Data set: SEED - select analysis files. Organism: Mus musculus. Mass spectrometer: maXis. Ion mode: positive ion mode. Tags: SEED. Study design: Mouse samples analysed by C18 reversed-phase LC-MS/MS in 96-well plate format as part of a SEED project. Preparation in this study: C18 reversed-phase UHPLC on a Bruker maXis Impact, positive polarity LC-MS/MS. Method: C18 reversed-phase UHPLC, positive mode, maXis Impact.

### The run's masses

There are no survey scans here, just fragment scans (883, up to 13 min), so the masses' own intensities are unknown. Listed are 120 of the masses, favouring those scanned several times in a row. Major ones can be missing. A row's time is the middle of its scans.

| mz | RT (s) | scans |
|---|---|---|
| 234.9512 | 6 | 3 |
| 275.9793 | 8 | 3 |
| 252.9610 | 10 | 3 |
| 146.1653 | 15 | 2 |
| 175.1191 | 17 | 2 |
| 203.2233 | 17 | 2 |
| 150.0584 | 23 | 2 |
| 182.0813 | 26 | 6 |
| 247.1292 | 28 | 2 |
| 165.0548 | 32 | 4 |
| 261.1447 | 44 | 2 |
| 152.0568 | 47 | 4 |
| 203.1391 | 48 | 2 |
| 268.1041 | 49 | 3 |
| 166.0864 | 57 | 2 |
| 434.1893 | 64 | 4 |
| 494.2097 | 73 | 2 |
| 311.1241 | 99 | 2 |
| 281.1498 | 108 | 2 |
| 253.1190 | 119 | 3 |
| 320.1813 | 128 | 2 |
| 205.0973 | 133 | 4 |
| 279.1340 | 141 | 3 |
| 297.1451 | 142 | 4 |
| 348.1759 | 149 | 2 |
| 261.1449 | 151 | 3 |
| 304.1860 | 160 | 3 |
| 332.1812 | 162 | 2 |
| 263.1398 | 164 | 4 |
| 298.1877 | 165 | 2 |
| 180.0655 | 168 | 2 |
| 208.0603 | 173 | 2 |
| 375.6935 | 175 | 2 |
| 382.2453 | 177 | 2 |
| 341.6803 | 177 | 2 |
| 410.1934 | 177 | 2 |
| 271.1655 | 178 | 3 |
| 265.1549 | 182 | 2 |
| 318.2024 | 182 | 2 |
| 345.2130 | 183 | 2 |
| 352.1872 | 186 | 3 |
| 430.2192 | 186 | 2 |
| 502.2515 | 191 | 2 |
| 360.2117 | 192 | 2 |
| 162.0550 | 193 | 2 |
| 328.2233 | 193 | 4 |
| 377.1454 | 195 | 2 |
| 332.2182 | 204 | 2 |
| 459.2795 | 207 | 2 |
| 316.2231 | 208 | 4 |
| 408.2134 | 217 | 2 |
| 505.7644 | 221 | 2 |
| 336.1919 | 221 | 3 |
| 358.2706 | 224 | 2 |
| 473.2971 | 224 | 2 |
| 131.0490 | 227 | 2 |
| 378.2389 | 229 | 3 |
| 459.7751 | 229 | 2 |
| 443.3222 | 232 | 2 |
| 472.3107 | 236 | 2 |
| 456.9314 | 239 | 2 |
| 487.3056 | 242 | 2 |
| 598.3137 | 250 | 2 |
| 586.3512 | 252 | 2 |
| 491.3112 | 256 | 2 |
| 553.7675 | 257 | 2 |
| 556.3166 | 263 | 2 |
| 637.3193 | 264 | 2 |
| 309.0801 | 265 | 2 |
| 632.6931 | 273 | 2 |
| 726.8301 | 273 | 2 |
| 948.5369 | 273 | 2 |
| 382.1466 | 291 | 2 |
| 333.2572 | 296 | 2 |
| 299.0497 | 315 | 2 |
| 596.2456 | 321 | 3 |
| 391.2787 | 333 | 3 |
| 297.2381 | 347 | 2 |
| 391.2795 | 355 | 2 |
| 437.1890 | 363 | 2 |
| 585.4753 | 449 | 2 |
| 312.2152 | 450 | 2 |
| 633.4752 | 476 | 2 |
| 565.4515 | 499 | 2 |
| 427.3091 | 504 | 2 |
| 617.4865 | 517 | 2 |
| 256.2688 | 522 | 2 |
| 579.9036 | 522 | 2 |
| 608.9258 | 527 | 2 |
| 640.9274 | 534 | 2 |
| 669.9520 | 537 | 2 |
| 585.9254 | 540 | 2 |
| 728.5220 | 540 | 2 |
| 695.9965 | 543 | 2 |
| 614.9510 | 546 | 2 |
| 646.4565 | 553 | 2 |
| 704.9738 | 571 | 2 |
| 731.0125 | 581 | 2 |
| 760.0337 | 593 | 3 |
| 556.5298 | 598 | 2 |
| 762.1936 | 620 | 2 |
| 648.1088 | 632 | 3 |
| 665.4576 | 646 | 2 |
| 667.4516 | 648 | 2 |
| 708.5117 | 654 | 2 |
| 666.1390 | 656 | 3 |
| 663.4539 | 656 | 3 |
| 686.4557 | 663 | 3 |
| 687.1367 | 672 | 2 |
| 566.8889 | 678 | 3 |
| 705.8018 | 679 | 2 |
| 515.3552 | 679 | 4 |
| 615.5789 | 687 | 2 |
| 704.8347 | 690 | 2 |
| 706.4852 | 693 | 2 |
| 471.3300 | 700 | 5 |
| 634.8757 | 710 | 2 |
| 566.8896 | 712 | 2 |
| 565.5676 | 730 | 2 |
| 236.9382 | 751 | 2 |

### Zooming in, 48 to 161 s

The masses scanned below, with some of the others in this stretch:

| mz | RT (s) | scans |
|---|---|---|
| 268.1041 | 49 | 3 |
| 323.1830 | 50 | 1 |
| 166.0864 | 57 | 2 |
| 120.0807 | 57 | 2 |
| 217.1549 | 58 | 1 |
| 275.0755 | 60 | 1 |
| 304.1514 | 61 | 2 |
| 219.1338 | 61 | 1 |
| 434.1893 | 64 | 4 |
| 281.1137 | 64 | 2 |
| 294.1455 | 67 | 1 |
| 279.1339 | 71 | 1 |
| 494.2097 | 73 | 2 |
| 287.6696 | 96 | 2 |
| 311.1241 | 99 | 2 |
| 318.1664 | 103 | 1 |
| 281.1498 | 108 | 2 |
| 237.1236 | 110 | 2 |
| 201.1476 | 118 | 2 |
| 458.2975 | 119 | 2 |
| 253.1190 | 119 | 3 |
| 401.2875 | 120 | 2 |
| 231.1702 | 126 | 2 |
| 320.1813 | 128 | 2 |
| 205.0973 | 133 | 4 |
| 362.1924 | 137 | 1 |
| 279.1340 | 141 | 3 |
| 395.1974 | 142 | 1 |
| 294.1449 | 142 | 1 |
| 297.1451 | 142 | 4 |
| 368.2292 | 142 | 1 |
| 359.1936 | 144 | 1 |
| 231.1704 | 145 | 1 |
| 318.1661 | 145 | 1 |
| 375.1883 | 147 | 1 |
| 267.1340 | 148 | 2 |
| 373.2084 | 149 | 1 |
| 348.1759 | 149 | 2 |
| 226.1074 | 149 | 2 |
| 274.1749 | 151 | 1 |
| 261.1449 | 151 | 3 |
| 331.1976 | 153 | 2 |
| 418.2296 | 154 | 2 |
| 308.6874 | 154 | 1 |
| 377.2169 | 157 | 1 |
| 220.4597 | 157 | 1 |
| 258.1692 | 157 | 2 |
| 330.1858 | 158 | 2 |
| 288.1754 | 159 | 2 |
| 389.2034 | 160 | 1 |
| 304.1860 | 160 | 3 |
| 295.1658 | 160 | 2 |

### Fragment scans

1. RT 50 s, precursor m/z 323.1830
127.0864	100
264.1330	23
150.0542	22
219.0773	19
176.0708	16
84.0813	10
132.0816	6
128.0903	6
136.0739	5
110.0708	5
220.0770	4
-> Tentative composition C14H23N6O3+. Estimated probability 0.58.
Peak formulas, by exact mass:
- 84.0813 C5H10N+
- 110.0708 C5H8N3+
- 127.0864 C6H11N2O+ (C8H12N4O2 lost)
- 132.0816 C9H10N+ (C5H13N5O3 lost)
- 150.0542 C8H8NO2+ (C6H15N5O lost)
- 176.0708 C10H10NO2+ (C4H13N5O lost)
- 219.0773 C11H11N2O3+ (C3H12N4 lost)

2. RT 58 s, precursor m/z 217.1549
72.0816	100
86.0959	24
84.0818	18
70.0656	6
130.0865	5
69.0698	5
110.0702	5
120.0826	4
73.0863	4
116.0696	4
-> C10H21N2O3+; most likely C10H20N2O3 as [M+H]+. No structure assigned. Estimated probability 0.92. Class: Carboxylic acids and derivatives. This scan alone may not settle the call.
Peak formulas, by exact mass:
- 69.0698 C5H9+ (C5H12N2O3 lost)
- 70.0656 C4H8N+ (C6H13NO3 lost)
- 72.0816 C4H10N+ (C6H11NO3 lost)
- 86.0959 C5H12N+ (C5H9NO3 lost)
- 116.0696 C5H10NO2+ (C5H11NO lost)
- 130.0865 C6H12NO2+ (C4H9NO lost)

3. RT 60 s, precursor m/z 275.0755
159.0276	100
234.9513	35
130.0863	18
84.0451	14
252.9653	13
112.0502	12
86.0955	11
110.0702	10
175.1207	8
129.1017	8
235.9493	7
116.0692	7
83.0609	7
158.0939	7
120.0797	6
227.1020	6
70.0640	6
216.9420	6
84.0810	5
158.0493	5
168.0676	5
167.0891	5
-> [M+Na]+ of C10H12N4O4; best candidate, uncertain: Deoxyinosine, O=c1[nH]cnc2c1ncn2C1CC(O)C(CO)O1. Estimated probability 0.56.
Candidates for C10H12N4O4 [M+Na]+, with the chance of each:
- Deoxyinosine, O=c1[nH]cnc2c1ncn2C1CC(O)C(CO)O1 56%
- something else 44%
Peak formulas, by exact mass:
- 83.0609 C4H7N2+ (C6H5N2NaO4 lost)
- 84.0451 C4H6NO+ (C6H6N3NaO3 lost)
- 84.0810 C5H10N+ (C5H2N3NaO4 lost)
- 112.0502 C4H6N3O+ (C6H6NNaO3 lost)
- 159.0276 C5H4N4NaO+ (C5H8O3 lost)

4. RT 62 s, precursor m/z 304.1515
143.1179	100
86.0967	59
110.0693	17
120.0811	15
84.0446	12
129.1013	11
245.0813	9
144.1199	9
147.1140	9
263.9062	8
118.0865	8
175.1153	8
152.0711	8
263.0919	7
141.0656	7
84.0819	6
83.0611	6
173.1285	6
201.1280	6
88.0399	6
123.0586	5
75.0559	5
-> Candidate ion formulas, none certain: C13H26N3OS2+, score 0.08. Low-mass fragments fit 173.1285 C8H17N2O2+, 152.0711 C8H10NO2+, 143.1179 C7H15N2O+, 141.0656 C6H9N2O2+, 118.0865 C5H12NO2+, 88.0399 C3H6NO2+, 86.0967 C5H12N+, 84.0446 C4H6NO+, 83.0611 C4H7N2+, 75.0559 C2H7N2O+. Commonly read as 86.0967 (leucine or isoleucine immonium), though other structures fit.

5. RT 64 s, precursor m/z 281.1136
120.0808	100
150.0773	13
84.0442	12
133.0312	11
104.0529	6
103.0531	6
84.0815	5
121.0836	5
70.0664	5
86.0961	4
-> C13H17N2O5+; most likely C13H16N2O5 as [M+H]+. No structure assigned. Estimated probability 0.71. Class: Carboxylic acids and derivatives.
Candidates for C13H16N2O5 [M+H]+, with the chance of each:
- H-phe-asp-oh, NC(Cc1ccccc1)C(=O)NC(CC(=O)O)C(=O)O 46%
- something else 54%
Peak formulas, by exact mass:
- 84.0442 C4H6NO+ (C9H11NO4 lost)
- 84.0815 C5H10N+ (C8H7NO5 lost)
- 86.0961 C5H12N+ (C8H5NO5 lost)

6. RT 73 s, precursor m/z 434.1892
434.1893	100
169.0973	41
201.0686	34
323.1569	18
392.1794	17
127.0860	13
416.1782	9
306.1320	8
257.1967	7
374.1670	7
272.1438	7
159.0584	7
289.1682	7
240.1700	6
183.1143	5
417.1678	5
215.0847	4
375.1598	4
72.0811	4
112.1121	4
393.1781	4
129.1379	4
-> C17H32N5O4S2+; most likely C17H31N5O4S2 as [M+H]+. No structure assigned. Estimated probability 0.84. Class: Carboxylic acids and derivatives.
Peak formulas, by exact mass:
- 72.0811 C4H10N+
- 112.1121 C7H14N+
- 127.0860 C6H11N2O+
- 129.1379 C7H17N2+
- 159.0584 C6H11N2OS+
- 169.0973 C8H13N2O2+
- 201.0686 C8H13N2O2S+
- 240.1700 C12H22N3O2+ (C5H10N2O2S2 lost)
- 257.1967 C12H25N4O2+ (C5H7NO2S2 lost)
- 289.1682 C12H25N4O2S+ (C5H7NO2S lost)
- 323.1569 C12H27N4O2S2+ (C5H5NO2 lost)
- 374.1670 C15H28N5O2S2+ (C2H4O2 lost)
- 392.1794 C15H30N5O3S2+ (C2H2O lost)
- 416.1782 C17H30N5O3S2+ (H2O lost)
- 434.1893 C17H32N5O4S2+ (precursor)

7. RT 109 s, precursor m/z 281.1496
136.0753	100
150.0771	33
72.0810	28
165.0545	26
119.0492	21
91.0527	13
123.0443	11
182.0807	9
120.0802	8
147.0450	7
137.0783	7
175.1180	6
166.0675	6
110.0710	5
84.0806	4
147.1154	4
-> C14H21N2O4+; most likely C14H20N2O4 as [M+H]+. No structure assigned. Estimated probability 0.96. Class: Carboxylic acids and derivatives.
Peak formulas, by exact mass:
- 72.0810 C4H10N+
- 84.0806 C5H10N+ (C9H11NO4 lost)
- 119.0492 C8H7O+ (C6H14N2O3 lost)
- 123.0443 C7H7O2+ (C7H14N2O2 lost)
- 136.0753 C8H10NO+ (C6H11NO3 lost)
- 147.0450 C9H7O2+ (C5H14N2O2 lost)
- 165.0545 C9H9O3+ (C5H12N2O lost)
- 182.0807 C9H12NO3+ (C5H9NO lost)

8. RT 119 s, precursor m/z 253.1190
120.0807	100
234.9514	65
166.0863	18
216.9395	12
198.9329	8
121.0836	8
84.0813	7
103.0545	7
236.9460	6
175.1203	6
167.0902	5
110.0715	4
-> [M+H]+ of C12H16N2O4; a weak lead is Ser-phe, NC(CO)C(=O)NC(Cc1ccccc1)C(=O)O or something close to it. Estimated probability 0.66. Class: Carboxylic acids and derivatives.
Candidates for C12H16N2O4 [M+H]+, with the chance of each:
- Ser-phe, NC(CO)C(=O)NC(Cc1ccccc1)C(=O)O 35%
- something else 65%
Peak formulas, by exact mass:
- 84.0813 C5H10N+ (C7H7NO4 lost)
- 103.0545 C8H7+ (C4H10N2O4 lost)
- 166.0863 C9H12NO2+ (C3H5NO2 lost)

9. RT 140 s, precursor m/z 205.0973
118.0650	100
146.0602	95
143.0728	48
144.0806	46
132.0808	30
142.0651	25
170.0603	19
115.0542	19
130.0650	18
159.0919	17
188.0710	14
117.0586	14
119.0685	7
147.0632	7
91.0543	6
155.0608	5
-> C11H12N2O2, seen as [M+H]+. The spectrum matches Tryptophan, OC(=O)C(N)Cc1c[nH]c2ccccc12 (MSI level 2). Belongs to Organoheterocyclic compounds / Indoles and derivatives.
Peak formulas, by exact mass:
- 91.0543 C7H7+ (C4H6N2O2 lost)
- 115.0542 C9H7+ (C2H6N2O2 lost)
- 118.0650 C8H8N+ (C3H5NO2 lost)
- 130.0650 C9H8N+ indolylmethyl (quinolinium)
- 132.0808 C9H10N+ (C2H3NO2 lost)
- 142.0651 C10H8N+ (CH5NO2 lost)
- 143.0728 C10H9N+•
- 144.0806 C10H10N+ (CH3NO2 lost)
- 146.0602 C9H8NO+ (C2H5NO lost)
- 159.0919 C10H11N2+ tryptophan immonium
- 170.0603 C11H8NO+ (H2O + NH3 lost)
- 188.0710 C11H10NO2+ (NH3 lost)

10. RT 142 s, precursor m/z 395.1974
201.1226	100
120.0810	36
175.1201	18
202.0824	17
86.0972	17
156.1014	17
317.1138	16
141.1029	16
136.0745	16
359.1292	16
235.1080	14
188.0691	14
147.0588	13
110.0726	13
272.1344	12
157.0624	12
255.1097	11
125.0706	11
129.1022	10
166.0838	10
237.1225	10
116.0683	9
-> Low-mass fragments fit 141.1029 C7H13N2O+, 129.1022 C6H13N2O+.

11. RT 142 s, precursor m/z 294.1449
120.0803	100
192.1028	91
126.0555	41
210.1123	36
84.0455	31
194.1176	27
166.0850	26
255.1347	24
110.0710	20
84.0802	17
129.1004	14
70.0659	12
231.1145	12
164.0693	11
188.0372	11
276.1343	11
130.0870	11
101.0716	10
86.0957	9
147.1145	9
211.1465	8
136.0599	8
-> C14H20N3O4+; most likely C14H19N3O4 as [M+H]+. No structure assigned. Estimated probability 0.94.
Candidates for C14H19N3O4 [M+H]+, with the chance of each:
- Gln-Phe, NC(=O)CCC(N)C(=O)NC(Cc1ccccc1)C(=O)O 22%
- something else 78%
Peak formulas, by exact mass:
- 70.0659 C4H8N+
- 84.0802 C5H10N+
- 86.0957 C5H12N+
- 101.0716 C4H9N2O+ (C10H11NO3 lost)
- 110.0710 C5H8N3+ (C9H12O4 lost)
- 126.0555 C6H8NO2+ (C8H12N2O2 lost)
- 130.0870 C6H12NO2+ (C8H8N2O2 lost)
- 136.0599 C4H10NO4+ (C10H10N2 lost)
- 192.1028 C11H14NO2+ (C3H6N2O2 lost)
- 194.1176 C11H16NO2+ (C3H4N2O2 lost)
- 210.1123 C11H16NO3+ (C3H4N2O lost)
- 255.1347 C12H19N2O4+ (C2HN lost)
- 276.1343 C14H18N3O3+ (H2O lost)

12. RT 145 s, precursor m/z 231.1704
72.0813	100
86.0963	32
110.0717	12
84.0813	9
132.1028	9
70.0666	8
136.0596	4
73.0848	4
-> C11H23N2O3+; most likely C11H22N2O3 as [M+H]+. No structure assigned. Estimated probability 0.94. Class: Carboxylic acids and derivatives.
Peak formulas, by exact mass:
- 72.0813 C4H10N+ (C7H13NO3 lost)
- 84.0813 C5H10N+ (C6H13NO3 lost)
- 86.0963 C5H12N+ (C6H11NO3 lost)
- 132.1028 C6H14NO2+ (C5H9NO lost)

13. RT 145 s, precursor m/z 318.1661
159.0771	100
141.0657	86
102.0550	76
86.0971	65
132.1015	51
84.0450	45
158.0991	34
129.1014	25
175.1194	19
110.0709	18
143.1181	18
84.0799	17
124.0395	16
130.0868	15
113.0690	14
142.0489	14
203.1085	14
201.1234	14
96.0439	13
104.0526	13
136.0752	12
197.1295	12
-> C13H24N3O6+; most likely C13H23N3O6 as [M+H]+. No structure assigned. Estimated probability 0.97. Class: Carboxylic acids and derivatives.
Candidates for C13H23N3O6 [M+H]+, with the chance of each:
- Gly-Glu-Leu, CC(C)CC(NC(=O)C(CCC(=O)O)NC(=O)CN)C(=O)O 12%
- Gly-Glu-Ile, CCC(C)C(NC(=O)C(CCC(=O)O)NC(=O)CN)C(=O)O 8%
- something else 80%
Peak formulas, by exact mass:
- 84.0450 C4H6NO+
- 84.0799 C5H10N+
- 86.0971 C5H12N+
- 96.0439 C5H6NO+
- 102.0550 C4H8NO2+
- 110.0709 C5H8N3+
- 124.0395 C6H6NO2+ (C7H18N2O4 lost)
- 129.1014 C6H13N2O+ (C7H11NO5 lost)
- 130.0868 C6H12NO2+ (C7H12N2O4 lost)
- 132.1015 C6H14NO2+ (C7H10N2O4 lost)
- 136.0752 C8H10NO+ (C5H14N2O5 lost)
- 141.0657 C6H9N2O2+ (C7H15NO4 lost)
- 142.0489 C6H8NO3+ (C7H16N2O3 lost)
- 143.1181 C7H15N2O+ (C6H9NO5 lost)
- 159.0771 C6H11N2O3+ (C7H13NO3 lost)
- 201.1234 C9H17N2O3+ (C4H7NO3 lost)

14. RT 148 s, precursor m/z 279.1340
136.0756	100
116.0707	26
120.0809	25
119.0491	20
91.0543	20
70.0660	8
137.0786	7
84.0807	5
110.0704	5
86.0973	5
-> Level 3: C14H18N2O4 | [M+H]+ | tyrosyl-proline or isomer | NC(Cc1ccc(O)cc1)C(=O)N1CCCC1C(=O)O. Belongs to Organic acids and derivatives > Carboxylic acids and derivatives.
Peak formulas, by exact mass:
- 70.0660 C4H8N+
- 84.0807 C5H10N+ (C9H9NO4 lost)
- 86.0973 C5H12N+ (C9H7NO4 lost)
- 91.0543 C7H7+ (C7H12N2O4 lost)
- 116.0707 C5H10NO2+ (C9H9NO2 lost)
- 119.0491 C8H7O+ (C6H12N2O3 lost)
- 136.0756 C8H10NO+ (C6H9NO3 lost)

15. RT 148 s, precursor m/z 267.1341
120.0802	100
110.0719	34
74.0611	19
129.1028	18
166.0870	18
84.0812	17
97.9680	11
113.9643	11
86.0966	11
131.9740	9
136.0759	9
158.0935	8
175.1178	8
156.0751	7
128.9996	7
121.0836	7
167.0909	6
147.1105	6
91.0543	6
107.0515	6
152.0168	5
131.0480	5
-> [M+H]+ of C13H18N2O4; a weak lead is H-Thr-Phe-OH, CC(O)C(N)C(=O)NC(Cc1ccccc1)C(=O)O or something close to it. Estimated probability 0.57. Class: Carboxylic acids and derivatives.
Candidates for C13H18N2O4 [M+H]+, with the chance of each:
- H-Thr-Phe-OH, CC(O)C(N)C(=O)NC(Cc1ccccc1)C(=O)O 18%
- something else 82%
Peak formulas, by exact mass:
- 84.0812 C5H10N+ (C8H9NO4 lost)
- 86.0966 C5H12N+ (C8H7NO4 lost)
- 91.0543 C7H7+ (C6H12N2O4 lost)
- 129.1028 C6H13N2O+ (C7H6O3 lost)
- 136.0759 C8H10NO+ (C5H9NO3 lost)
- 166.0870 C9H12NO2+ (C4H7NO2 lost)

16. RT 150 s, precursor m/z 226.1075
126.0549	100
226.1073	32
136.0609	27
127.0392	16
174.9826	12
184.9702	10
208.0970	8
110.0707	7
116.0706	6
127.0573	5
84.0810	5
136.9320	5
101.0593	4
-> Tentative composition C11H16NO4+. Estimated probability 0.63.
Peak formulas, by exact mass:
- 84.0810 C5H10N+ (C6H6O4 lost)
- 101.0593 C5H9O2+ (C6H7NO2 lost)
- 116.0706 C5H10NO2+ (C6H6O2 lost)
- 126.0549 C6H8NO2+ (C5H8O2 lost)
- 127.0392 C6H7O3+ (C5H9NO lost)
- 136.0609 C4H10NO4+ (C7H6 lost)
- 208.0970 C11H14NO3+ (H2O lost)
- 226.1073 C11H16NO4+ (precursor)

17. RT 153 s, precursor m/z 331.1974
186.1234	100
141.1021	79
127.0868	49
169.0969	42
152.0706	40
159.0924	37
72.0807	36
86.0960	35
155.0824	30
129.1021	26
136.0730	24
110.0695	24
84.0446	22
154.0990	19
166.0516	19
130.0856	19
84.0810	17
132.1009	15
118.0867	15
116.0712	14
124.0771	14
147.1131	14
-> C14H27N4O5+; most likely C14H26N4O5 as [M+H]+. No structure assigned. Estimated probability 0.95.
Candidates for C14H26N4O5 [M+H]+, with the chance of each:
- Asn-Val-Val, CC(C)C(NC(=O)C(NC(=O)C(N)CC(N)=O)C(C)C)C(=O)O 57%
- something else 43%
Peak formulas, by exact mass:
- 72.0807 C4H10N+
- 84.0446 C4H6NO+
- 84.0810 C5H10N+
- 86.0960 C5H12N+
- 116.0712 C5H10NO2+
- 118.0867 C5H12NO2+
- 127.0868 C6H11N2O+
- 129.1021 C6H13N2O+
- 130.0856 C6H12NO2+
- 141.1021 C7H13N2O+ (C7H14N2O4 lost)
- 147.1131 C6H15N2O2+ (C8H12N2O3 lost)
- 152.0706 C8H10NO2+ (C6H17N3O3 lost)
- 155.0824 C7H11N2O2+ (C7H16N2O3 lost)
- 159.0924 C10H11N2+
- 166.0516 C11H6N2+•
- 169.0969 C8H13N2O2+ (C6H14N2O3 lost)
- 186.1234 C8H16N3O2+ (C6H11NO3 lost)

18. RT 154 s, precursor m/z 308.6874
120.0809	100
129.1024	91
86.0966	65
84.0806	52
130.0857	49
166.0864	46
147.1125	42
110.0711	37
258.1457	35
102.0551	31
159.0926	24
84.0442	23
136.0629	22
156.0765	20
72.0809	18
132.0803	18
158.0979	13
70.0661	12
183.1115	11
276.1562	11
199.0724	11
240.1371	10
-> Low-mass fragments fit 102.0551 C4H8NO2+, 86.0966 C5H12N+, 84.0806 C5H10N+, 84.0442 C4H6NO+, 72.0809 C4H10N+. Commonly read as 86.0966 (leucine or isoleucine immonium), 84.0806 (lysine or pipecolate immonium), 84.0442 (glutamate or glutamine fragment), though other structures fit.

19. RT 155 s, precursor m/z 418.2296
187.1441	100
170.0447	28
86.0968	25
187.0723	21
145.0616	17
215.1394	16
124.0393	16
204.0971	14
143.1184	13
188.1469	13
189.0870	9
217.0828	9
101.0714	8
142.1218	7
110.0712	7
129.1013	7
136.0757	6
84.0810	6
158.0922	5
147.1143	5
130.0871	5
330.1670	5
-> C17H32N5O7+; most likely C17H31N5O7 as [M+H]+. No structure assigned. Estimated probability 0.97. Class: Polypeptides.
Candidates for C17H31N5O7 [M+H]+, with the chance of each:
- CCC(C)C(NC(=O)C(N)C(C)O)C(=O)NC(CC(N)=O)C(=O)NC(C)C(=O)O (in silico) 4%
- CC(C)CC(NC(=O)C(N)C(C)O)C(=O)NC(CC(N)=O)C(=O)NC(C)C(=O)O (in silico) 4%
- CC(C)CC(N)C(=O)NC(C(=O)NC(CC(N)=O)C(=O)NC(C)C(=O)O)C(C)O (in silico) 3%
- something else 89%
Peak formulas, by exact mass:
- 84.0810 C5H10N+
- 86.0968 C5H12N+
- 101.0714 C4H9N2O+
- 110.0712 C5H8N3+
- 124.0393 C6H6NO2+
- 129.1013 C6H13N2O+
- 130.0871 C6H12NO2+
- 136.0757 C8H10NO+
- 142.1218 C8H16NO+
- 143.1184 C7H15N2O+
- 145.0616 C5H9N2O3+
- 158.0922 C6H12N3O2+
- 170.0447 C7H8NO4+
- 187.1441 C9H19N2O2+
- 189.0870 C7H13N2O4+
- 204.0971 C7H14N3O4+
- 215.1394 C10H19N2O3+
- 217.0828 C8H13N2O5+

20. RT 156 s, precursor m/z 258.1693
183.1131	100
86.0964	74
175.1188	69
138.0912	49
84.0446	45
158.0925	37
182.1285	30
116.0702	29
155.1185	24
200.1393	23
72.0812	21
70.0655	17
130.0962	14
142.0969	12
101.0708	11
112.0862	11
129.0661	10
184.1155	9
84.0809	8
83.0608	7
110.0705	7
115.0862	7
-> Tentative composition C13H24NO4+. This spectrum alone may not be enough to confirm it.

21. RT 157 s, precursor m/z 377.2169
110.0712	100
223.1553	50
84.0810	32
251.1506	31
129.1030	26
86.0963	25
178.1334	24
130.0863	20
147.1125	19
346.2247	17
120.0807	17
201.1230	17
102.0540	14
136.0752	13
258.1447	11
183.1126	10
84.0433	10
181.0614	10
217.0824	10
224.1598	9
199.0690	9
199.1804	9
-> Low-mass fragments fit 147.1125 C6H15N2O2+, 130.0863 C6H12NO2+, 110.0712 C5H8N3+, 86.0963 C5H12N+, 84.0810 C5H10N+. Commonly read as 110.0712 (histidine immonium), 86.0963 (leucine or isoleucine immonium), 84.0810 (lysine or pipecolate immonium), though other structures fit.

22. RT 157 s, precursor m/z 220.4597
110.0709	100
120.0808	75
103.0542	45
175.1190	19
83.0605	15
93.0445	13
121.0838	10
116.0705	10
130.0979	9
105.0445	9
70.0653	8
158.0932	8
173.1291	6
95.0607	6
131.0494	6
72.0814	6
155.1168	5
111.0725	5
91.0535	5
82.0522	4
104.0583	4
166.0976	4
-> Unassigned.

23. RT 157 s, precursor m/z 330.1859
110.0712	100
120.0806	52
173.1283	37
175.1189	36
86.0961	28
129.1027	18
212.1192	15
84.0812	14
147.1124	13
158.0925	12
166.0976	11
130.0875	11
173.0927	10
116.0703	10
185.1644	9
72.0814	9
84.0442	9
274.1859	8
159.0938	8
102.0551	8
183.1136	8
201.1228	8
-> Low-mass fragments fit 173.1283 C8H17N2O2+, 158.0925 C6H12N3O2+, 147.1124 C6H15N2O2+, 129.1027 C6H13N2O+, 116.0703 C5H10NO2+, 110.0712 C5H8N3+, 102.0551 C4H8NO2+, 86.0961 C5H12N+, 84.0812 C5H10N+, 84.0442 C4H6NO+, 72.0814 C4H10N+. Commonly read as 110.0712 (histidine immonium), 86.0961 (leucine or isoleucine immonium), though other structures fit.

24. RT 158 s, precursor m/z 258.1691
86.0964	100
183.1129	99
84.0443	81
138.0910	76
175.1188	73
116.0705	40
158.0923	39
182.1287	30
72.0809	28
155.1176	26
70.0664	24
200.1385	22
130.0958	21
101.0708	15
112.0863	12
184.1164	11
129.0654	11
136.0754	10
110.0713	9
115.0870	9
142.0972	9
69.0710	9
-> Tentative composition C13H24NO4+. This spectrum alone may not be enough to confirm it.

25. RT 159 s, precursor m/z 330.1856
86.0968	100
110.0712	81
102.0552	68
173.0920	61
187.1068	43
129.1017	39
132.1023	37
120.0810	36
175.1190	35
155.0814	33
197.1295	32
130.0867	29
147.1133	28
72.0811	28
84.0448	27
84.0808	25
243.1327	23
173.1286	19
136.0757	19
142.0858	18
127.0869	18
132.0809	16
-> Low-mass fragments fit 173.1286 C8H17N2O2+, 173.0920 C7H13N2O3+, 155.0814 C7H11N2O2+, 136.0757 C8H10NO+, 132.1023 C6H14NO2+, 132.0809 C9H10N+, 130.0867 C6H12NO2+, 127.0869 C6H11N2O+, 110.0712 C5H8N3+, 102.0552 C4H8NO2+, 86.0968 C5H12N+, 84.0808 C5H10N+, 84.0448 C4H6NO+, 72.0811 C4H10N+. Commonly read as 136.0757 (tyrosine immonium), 110.0712 (histidine immonium), 86.0968 (leucine or isoleucine immonium), though other structures fit.

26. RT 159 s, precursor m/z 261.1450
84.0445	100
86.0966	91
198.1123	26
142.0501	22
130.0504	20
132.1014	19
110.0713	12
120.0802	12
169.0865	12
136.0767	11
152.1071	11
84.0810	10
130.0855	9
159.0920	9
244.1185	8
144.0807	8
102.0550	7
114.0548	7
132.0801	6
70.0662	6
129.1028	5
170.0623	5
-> Formula C11H20N2O5, ion [M+H]+. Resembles gamma-Glutamylleucine (CC(C)CC(NC(=O)CCC(N)C(=O)O)C(=O)O) but not peak for peak; possibly an isomer. Belongs to Carboxylic acids and derivatives.
Peak formulas, by exact mass:
- 84.0445 C4H6NO+ (C7H15NO4 lost)
- 86.0966 C5H12N+ (C6H9NO5 lost)
- 114.0548 C5H8NO2+ (C6H13NO3 lost)
- 130.0504 C5H8NO3+ (C6H13NO2 lost)
- 132.1014 C6H14NO2+ (C5H7NO3 lost)
- 142.0501 C6H8NO3+ (C5H13NO2 lost)
- 152.1071 C9H14NO+ (C2H7NO4 lost)
- 198.1123 C10H16NO3+ (CH5NO2 lost)

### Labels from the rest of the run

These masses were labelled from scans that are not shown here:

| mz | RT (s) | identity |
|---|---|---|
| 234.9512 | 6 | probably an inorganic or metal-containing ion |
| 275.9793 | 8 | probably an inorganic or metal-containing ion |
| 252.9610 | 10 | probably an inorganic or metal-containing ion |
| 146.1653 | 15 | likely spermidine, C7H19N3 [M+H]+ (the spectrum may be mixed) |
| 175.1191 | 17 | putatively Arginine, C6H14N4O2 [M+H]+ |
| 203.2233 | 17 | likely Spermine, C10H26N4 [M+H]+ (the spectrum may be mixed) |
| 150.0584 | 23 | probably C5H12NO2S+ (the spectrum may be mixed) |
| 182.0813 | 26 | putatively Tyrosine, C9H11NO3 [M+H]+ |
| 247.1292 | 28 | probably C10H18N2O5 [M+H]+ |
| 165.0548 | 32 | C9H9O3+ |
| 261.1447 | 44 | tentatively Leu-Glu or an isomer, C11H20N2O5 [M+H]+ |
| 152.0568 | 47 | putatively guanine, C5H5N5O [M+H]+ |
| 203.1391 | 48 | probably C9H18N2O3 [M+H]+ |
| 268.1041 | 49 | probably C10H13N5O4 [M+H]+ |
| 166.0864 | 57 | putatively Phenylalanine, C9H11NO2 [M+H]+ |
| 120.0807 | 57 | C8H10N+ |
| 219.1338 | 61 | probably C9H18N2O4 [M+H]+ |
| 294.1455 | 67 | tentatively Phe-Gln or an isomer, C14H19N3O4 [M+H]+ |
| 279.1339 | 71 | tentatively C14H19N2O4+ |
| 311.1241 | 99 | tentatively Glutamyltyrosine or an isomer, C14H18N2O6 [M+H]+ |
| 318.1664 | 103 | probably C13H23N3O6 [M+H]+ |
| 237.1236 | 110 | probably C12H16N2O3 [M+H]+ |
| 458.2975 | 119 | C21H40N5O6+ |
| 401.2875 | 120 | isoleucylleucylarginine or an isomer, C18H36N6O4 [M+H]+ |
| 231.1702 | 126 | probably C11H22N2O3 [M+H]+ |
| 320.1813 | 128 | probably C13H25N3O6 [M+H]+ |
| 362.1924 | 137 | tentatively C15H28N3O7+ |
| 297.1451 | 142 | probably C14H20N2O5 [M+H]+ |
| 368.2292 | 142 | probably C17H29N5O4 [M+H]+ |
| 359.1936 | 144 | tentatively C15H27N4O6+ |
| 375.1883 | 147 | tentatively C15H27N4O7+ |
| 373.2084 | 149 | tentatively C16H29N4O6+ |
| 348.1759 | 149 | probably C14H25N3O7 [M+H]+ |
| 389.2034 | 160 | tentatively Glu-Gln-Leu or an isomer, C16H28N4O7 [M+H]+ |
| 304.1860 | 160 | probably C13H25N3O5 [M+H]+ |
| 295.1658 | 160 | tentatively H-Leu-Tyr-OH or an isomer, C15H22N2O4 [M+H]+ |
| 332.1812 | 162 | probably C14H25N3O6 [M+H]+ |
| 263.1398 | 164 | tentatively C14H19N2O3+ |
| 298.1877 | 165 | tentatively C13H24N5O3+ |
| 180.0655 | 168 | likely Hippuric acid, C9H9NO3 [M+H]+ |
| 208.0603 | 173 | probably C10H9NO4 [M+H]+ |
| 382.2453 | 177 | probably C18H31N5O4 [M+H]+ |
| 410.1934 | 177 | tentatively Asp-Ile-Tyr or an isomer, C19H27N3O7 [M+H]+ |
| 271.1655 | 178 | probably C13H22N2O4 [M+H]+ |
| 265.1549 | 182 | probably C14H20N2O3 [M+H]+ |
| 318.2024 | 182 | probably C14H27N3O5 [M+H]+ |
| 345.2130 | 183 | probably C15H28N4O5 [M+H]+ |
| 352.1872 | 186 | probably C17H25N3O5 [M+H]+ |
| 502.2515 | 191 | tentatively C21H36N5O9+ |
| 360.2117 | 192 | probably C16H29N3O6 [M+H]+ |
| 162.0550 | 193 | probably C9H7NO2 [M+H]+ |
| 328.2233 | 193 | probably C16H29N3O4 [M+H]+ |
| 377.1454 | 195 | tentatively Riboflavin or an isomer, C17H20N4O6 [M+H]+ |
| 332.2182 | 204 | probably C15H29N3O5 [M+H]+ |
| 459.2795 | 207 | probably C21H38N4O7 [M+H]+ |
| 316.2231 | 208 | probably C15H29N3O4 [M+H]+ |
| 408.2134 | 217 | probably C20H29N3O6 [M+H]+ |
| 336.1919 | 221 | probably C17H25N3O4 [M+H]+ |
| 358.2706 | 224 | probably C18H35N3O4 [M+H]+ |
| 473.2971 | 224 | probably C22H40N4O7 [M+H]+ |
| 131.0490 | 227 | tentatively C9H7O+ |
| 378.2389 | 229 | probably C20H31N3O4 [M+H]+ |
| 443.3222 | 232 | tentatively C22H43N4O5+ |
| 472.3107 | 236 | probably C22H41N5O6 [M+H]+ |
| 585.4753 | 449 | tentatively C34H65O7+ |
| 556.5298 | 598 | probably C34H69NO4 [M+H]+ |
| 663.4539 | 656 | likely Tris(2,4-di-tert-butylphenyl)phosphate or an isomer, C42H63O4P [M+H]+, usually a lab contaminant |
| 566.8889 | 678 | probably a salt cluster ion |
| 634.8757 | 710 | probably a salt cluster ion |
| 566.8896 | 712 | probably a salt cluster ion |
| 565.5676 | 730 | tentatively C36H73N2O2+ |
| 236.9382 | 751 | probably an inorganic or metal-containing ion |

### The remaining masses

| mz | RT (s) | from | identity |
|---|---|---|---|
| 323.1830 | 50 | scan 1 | tentatively C14H23N6O3+ |
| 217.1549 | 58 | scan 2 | probably C10H20N2O3 [M+H]+ |
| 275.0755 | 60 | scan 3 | tentatively Deoxyinosine, C10H12N4O4 [M+Na]+ |
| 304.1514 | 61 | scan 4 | unknown |
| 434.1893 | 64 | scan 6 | probably C17H31N5O4S2 [M+H]+ |
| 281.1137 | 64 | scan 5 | probably C13H16N2O5 [M+H]+ |
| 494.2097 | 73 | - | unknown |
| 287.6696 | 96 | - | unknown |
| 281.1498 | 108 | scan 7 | probably C14H20N2O4 [M+H]+ |
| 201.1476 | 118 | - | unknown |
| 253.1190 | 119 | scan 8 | tentatively Ser-phe or an isomer, C12H16N2O4 [M+H]+ |
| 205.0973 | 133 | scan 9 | putatively Tryptophan, C11H12N2O2 [M+H]+ |
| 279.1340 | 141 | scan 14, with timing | tentatively tyrosyl-proline or an isomer, C14H18N2O4 [M+H]+, though it may just be [M+H-H2O]+ of the molecule that gives 297.1451 (C14H20N2O5) |
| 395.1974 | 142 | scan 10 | unknown |
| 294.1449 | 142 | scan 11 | probably C14H19N3O4 [M+H]+ |
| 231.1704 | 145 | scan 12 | probably C11H22N2O3 [M+H]+ |
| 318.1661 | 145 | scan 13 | probably C13H23N3O6 [M+H]+ |
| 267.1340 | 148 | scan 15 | tentatively H-Thr-Phe-OH or an isomer, C13H18N2O4 [M+H]+ |
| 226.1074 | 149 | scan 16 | tentatively C11H16NO4+ |
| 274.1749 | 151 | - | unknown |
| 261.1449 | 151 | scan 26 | tentatively gamma-Glutamylleucine or an isomer, C11H20N2O5 [M+H]+ |
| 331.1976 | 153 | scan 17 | probably C14H26N4O5 [M+H]+ |
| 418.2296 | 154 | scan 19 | probably C17H31N5O7 [M+H]+ |
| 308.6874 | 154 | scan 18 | unknown |
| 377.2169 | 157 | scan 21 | unknown |
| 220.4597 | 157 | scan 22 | unknown |
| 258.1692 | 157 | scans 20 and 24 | tentatively C13H24NO4+ |
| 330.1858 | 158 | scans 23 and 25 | unknown |
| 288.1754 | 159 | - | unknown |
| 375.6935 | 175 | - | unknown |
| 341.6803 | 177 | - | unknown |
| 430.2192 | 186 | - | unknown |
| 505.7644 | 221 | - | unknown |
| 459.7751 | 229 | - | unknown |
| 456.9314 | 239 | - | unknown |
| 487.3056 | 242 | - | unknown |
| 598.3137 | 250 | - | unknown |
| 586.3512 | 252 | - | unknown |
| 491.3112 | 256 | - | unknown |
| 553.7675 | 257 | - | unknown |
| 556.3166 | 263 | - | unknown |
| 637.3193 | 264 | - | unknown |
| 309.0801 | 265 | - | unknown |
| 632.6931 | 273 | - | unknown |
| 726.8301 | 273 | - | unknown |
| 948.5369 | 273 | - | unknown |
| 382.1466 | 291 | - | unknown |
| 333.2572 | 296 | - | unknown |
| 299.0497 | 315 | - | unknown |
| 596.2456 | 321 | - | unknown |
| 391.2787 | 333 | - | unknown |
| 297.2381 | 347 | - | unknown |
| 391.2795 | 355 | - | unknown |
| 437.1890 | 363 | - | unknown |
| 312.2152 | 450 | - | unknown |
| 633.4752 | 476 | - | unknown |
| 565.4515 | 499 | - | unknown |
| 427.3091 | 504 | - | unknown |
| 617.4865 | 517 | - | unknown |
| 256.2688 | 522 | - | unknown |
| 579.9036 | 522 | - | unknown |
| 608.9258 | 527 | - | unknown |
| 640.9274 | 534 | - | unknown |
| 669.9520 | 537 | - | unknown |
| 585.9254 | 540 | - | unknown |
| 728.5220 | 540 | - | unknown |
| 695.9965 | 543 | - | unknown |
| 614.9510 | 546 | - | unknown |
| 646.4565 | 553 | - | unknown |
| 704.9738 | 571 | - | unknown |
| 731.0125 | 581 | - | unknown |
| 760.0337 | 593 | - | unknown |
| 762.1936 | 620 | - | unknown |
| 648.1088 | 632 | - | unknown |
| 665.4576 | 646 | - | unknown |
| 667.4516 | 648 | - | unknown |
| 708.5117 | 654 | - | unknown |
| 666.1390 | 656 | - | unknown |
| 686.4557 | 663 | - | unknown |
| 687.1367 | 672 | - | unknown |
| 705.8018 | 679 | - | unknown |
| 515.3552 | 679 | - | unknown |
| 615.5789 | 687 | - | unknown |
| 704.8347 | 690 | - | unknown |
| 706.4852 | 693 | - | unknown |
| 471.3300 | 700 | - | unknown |